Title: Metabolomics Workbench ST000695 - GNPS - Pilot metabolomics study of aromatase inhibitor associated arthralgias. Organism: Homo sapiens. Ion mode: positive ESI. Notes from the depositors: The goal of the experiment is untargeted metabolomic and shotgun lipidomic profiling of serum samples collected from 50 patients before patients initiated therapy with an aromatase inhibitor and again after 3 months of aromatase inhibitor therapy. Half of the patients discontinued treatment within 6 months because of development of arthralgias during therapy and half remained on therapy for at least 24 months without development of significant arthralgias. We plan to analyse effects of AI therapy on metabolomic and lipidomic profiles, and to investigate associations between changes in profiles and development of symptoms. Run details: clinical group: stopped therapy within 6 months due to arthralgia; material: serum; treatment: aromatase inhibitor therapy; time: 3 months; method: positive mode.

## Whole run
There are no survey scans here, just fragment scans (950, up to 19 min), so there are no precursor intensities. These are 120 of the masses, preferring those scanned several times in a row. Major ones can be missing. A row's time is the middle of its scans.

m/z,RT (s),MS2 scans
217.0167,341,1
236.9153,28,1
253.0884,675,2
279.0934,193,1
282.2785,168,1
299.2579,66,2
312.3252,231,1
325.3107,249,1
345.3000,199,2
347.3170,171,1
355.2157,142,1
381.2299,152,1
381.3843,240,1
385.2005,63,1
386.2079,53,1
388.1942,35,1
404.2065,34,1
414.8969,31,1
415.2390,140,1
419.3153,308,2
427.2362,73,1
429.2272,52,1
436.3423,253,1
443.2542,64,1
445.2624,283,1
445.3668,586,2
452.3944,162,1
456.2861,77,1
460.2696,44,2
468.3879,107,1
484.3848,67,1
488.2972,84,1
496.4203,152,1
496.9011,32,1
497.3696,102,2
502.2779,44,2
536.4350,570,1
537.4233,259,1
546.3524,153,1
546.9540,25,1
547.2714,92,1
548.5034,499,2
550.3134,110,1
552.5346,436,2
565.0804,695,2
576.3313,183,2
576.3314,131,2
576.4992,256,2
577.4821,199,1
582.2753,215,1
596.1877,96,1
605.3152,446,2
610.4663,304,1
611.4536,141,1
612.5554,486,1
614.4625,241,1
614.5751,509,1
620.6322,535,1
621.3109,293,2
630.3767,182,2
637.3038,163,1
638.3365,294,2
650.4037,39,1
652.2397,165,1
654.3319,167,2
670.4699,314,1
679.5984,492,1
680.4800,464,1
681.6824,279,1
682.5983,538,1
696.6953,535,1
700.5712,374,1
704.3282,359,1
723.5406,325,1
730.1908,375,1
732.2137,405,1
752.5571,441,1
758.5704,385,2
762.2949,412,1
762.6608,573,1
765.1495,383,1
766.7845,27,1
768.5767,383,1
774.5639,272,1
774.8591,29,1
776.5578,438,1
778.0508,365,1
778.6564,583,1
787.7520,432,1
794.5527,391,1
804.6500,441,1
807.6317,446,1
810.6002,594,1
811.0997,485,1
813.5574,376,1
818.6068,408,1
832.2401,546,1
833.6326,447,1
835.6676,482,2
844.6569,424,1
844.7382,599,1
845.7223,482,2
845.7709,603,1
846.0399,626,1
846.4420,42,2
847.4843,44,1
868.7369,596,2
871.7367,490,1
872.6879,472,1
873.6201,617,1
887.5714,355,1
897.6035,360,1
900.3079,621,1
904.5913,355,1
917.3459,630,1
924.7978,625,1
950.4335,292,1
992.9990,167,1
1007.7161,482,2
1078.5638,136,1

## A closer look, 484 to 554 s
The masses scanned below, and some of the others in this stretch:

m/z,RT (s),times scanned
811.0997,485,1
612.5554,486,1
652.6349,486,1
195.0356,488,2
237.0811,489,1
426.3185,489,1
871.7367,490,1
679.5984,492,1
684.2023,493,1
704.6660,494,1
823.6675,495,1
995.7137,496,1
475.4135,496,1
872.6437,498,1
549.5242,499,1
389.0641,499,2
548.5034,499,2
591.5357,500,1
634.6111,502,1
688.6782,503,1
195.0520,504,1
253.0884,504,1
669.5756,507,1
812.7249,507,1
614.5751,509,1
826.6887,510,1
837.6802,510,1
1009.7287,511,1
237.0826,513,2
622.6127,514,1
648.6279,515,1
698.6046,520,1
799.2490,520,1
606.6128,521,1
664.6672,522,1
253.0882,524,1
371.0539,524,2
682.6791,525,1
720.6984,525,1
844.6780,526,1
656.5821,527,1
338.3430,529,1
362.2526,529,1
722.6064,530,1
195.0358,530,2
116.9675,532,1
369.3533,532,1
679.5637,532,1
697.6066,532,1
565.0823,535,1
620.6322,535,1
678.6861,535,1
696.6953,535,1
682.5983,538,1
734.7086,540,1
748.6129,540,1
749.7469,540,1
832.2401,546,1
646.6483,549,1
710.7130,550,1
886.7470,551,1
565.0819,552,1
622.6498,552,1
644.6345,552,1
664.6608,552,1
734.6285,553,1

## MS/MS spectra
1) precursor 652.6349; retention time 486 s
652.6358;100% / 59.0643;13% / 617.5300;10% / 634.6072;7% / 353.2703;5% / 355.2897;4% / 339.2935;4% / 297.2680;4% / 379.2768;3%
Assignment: Likely inorganic or metal-containing ion. A better scan would help confirm this.

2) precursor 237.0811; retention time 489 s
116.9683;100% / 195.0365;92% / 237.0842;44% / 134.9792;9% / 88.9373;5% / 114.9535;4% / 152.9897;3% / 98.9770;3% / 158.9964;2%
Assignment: Likely inorganic or metal-containing ion.

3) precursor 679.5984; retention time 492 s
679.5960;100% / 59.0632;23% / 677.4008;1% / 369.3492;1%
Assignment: Tentative composition C41H79N2O5+. Another ion of the same compound would help confirm this.

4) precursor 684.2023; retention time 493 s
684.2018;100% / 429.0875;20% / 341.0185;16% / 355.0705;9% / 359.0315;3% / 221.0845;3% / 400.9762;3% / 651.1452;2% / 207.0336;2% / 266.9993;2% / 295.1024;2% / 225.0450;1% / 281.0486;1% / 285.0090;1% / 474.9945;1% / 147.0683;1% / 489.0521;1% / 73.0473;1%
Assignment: Likely siloxane background ion.

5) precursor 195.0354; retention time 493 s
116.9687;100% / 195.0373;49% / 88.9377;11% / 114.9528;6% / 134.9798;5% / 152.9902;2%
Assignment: Likely inorganic or metal-containing ion.

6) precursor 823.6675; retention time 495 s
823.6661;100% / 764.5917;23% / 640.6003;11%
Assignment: Lipid SM 41:1;O2 (C46H93N2O6P, [M+Na]+); chains and positions are not fixed.

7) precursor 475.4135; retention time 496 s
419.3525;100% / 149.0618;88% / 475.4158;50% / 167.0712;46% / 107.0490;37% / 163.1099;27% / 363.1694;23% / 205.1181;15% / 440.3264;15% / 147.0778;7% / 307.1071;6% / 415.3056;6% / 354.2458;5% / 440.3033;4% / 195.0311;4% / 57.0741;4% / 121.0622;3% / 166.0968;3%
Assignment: Ion C31H55O3+, likely [M+H]+ of C31H54O3; structure open. Likely class: Fatty Acyls. A better scan would help confirm this.
Ranked candidates for C31H54O3 [M+H]+: 18% octadecyl 3-(3-tert-butyl-4-hydroxyphenyl)propanoate, CCCCCCCCCCCCCCCCCCOC(=O)CCc1ccc(O)c(C(C)(C)C)c1 | 4% tetradecyl 3-(3,5-ditert-butyl-4-hydroxyphenyl)propanoate, CCCCCCCCCCCCCCOC(=O)CCc1cc(C(C)(C)C)c(O)c(C(C)(C)C)c1 | 3% octadecyl 3-(3-butan-2-yl-4-hydroxyphenyl)propanoate, CCCCCCCCCCCCCCCCCCOC(=O)CCc1ccc(O)c(C(C)CC)c1 | 75% none of these

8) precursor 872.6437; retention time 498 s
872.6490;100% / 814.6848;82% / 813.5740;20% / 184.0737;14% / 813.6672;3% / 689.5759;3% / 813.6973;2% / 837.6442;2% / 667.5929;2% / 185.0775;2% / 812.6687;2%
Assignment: Composition C50H92NNaO7P+; not identified further.

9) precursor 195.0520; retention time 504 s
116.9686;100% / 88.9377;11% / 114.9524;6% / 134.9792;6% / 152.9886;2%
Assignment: Likely inorganic or metal-containing ion.

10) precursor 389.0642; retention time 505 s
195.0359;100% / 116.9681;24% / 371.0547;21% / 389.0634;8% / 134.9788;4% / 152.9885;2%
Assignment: Possibly a dimer of the ion at 195.0359. Precursor loses H2O to 371.0547.

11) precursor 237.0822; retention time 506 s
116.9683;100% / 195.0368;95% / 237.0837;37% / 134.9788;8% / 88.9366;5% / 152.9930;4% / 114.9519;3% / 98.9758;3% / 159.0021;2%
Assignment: Likely inorganic or metal-containing ion.

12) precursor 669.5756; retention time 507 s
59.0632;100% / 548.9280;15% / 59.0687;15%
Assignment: Composition C39H77N2O6+; not identified further. Another ion of the same compound would help confirm this.

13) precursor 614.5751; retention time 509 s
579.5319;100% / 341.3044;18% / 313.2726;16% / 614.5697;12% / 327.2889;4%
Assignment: Composition C37H76NO5+; not identified further. Likely class: Glycerolipids.

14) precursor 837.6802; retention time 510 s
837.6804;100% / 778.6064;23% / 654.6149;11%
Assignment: Likely the lipid SM 42:1;O2 (C47H95N2O6P, [M+Na]+).

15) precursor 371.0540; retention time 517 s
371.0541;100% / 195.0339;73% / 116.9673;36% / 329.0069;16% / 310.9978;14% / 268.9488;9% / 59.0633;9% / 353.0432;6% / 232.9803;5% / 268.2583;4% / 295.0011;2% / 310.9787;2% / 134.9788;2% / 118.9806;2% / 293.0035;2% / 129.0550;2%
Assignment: Likely metal adduct ion.

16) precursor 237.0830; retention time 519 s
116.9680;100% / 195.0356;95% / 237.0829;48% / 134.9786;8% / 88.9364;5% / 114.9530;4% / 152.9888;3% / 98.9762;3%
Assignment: Likely inorganic or metal-containing ion.

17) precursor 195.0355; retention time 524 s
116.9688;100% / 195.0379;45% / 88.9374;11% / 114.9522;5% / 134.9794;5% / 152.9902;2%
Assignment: Likely inorganic or metal-containing ion.

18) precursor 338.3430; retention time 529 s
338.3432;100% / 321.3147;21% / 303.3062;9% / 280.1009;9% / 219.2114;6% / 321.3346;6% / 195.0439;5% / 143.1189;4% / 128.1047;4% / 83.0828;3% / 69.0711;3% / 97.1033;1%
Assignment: Composition C22H44NO+; not identified further. A better scan would help confirm this.

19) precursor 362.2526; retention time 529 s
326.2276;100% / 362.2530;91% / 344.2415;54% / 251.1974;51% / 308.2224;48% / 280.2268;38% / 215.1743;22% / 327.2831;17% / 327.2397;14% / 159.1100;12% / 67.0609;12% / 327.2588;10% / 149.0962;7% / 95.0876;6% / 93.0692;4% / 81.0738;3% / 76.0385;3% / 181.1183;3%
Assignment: Tentative composition C18H36NO6+. A better scan would help confirm this.

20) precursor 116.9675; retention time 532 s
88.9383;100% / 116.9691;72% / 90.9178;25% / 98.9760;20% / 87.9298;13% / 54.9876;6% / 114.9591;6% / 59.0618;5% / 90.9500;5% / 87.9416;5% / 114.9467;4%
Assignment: Likely inorganic or metal-containing ion.

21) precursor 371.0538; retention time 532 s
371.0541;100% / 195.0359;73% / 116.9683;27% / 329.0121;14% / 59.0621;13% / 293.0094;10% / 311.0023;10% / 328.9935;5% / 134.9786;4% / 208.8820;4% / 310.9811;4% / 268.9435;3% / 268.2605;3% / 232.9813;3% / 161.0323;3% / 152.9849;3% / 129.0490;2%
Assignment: Likely metal adduct ion. A better scan would help confirm this.

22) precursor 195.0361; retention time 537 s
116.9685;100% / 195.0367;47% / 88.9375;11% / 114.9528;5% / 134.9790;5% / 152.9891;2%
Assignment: Likely inorganic or metal-containing ion.

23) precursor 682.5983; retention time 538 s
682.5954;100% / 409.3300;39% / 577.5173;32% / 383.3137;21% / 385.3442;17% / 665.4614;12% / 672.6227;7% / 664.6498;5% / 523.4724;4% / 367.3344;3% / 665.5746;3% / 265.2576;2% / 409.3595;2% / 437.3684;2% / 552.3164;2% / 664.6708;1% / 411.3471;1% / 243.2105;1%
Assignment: Tentative composition C41H80NO6+.

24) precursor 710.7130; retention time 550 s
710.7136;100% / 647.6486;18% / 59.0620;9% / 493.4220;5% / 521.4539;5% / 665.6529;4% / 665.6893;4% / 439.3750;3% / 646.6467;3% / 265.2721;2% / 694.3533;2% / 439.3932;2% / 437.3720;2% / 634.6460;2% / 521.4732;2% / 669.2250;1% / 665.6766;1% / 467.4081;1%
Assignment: Precursor loses CH3NO to 665.6893, C2H7N to 665.6529.

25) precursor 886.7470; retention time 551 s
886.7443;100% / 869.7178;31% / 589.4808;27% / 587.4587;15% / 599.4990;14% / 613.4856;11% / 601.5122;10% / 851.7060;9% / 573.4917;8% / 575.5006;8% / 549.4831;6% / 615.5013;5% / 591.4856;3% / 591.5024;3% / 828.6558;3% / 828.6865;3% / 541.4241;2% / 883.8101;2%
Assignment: Composition C55H100NO7+; not identified further. Likely class: Glycerolipids.

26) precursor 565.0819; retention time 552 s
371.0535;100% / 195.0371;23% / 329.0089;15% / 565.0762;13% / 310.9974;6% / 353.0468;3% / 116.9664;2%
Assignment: Candidate ion formulas, none certain: C16H27N2O16P2+, score 0.32.

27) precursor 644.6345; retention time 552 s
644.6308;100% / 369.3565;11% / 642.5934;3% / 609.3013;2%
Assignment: Composition C41H83NNaO2+; not identified further. Another ion of the same compound would help confirm this.

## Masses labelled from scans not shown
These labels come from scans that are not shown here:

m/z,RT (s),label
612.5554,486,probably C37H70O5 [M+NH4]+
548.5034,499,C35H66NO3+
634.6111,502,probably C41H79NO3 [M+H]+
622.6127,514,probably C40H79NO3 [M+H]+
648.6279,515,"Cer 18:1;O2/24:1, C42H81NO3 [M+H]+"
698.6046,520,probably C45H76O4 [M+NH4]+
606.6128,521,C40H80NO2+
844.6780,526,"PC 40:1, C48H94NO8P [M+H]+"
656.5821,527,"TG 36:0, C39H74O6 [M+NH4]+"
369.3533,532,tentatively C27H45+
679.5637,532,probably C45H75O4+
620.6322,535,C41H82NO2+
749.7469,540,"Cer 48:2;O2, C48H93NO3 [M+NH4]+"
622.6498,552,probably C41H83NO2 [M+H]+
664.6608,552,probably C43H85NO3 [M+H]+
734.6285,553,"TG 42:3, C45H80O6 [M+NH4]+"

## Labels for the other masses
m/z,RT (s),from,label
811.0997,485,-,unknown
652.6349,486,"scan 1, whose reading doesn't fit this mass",unknown
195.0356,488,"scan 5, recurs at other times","probably an inorganic or metal-containing ion (perhaps background, or a peak's tail)"
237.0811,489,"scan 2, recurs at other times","probably an inorganic or metal-containing ion (perhaps background, or a peak's tail)"
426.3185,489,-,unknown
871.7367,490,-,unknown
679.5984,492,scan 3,tentatively C41H79N2O5+
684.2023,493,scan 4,probably a siloxane background ion
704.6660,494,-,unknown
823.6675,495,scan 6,"SM 41:1;O2, C46H93N2O6P [M+Na]+"
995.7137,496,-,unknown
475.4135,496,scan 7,probably C31H54O3 [M+H]+
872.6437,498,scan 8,probably C50H92NNaO7P+
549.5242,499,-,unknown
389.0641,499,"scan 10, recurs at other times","unknown (perhaps background, or a peak's tail)"
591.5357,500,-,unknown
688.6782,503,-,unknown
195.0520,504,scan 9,probably an inorganic or metal-containing ion
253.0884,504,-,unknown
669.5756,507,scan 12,probably C39H77N2O6+
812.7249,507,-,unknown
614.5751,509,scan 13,C37H76NO5+
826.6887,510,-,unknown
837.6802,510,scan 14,"likely SM 42:1;O2, C47H95N2O6P [M+Na]+"
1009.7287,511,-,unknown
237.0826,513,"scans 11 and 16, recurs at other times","probably an inorganic or metal-containing ion (perhaps background, or a peak's tail)"
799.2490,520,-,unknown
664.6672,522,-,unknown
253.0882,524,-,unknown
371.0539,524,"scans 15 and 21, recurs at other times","probably a metal adduct ion (perhaps background, or a peak's tail)"
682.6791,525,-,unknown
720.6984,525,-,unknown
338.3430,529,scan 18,probably C22H44NO+
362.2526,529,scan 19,tentatively C18H36NO6+
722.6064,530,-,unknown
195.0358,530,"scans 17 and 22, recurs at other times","probably an inorganic or metal-containing ion (perhaps background, or a peak's tail)"
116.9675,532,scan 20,probably an inorganic or metal-containing ion
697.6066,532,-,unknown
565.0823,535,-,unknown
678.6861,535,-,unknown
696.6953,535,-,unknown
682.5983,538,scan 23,tentatively C41H80NO6+
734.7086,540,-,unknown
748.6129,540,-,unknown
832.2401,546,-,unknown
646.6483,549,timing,probably [M+H-H2O]+ of the molecule that gives 664.6608 (C43H85NO3)
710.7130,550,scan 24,unknown
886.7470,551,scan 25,C55H100NO7+
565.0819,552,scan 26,unknown
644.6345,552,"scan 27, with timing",probably [M+Na]+ of the molecule that gives 622.6498 (C41H83NO2)

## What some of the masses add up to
- At 552 s, 2 masses probably come from one molecule, C41H83NO2: 622.6498 [M+H]+ and 644.6345 [M+Na]+.
- At 552 s, 2 masses probably come from one molecule, C43H85NO3: 664.6608 [M+H]+ and 646.6483 [M+H-H2O]+.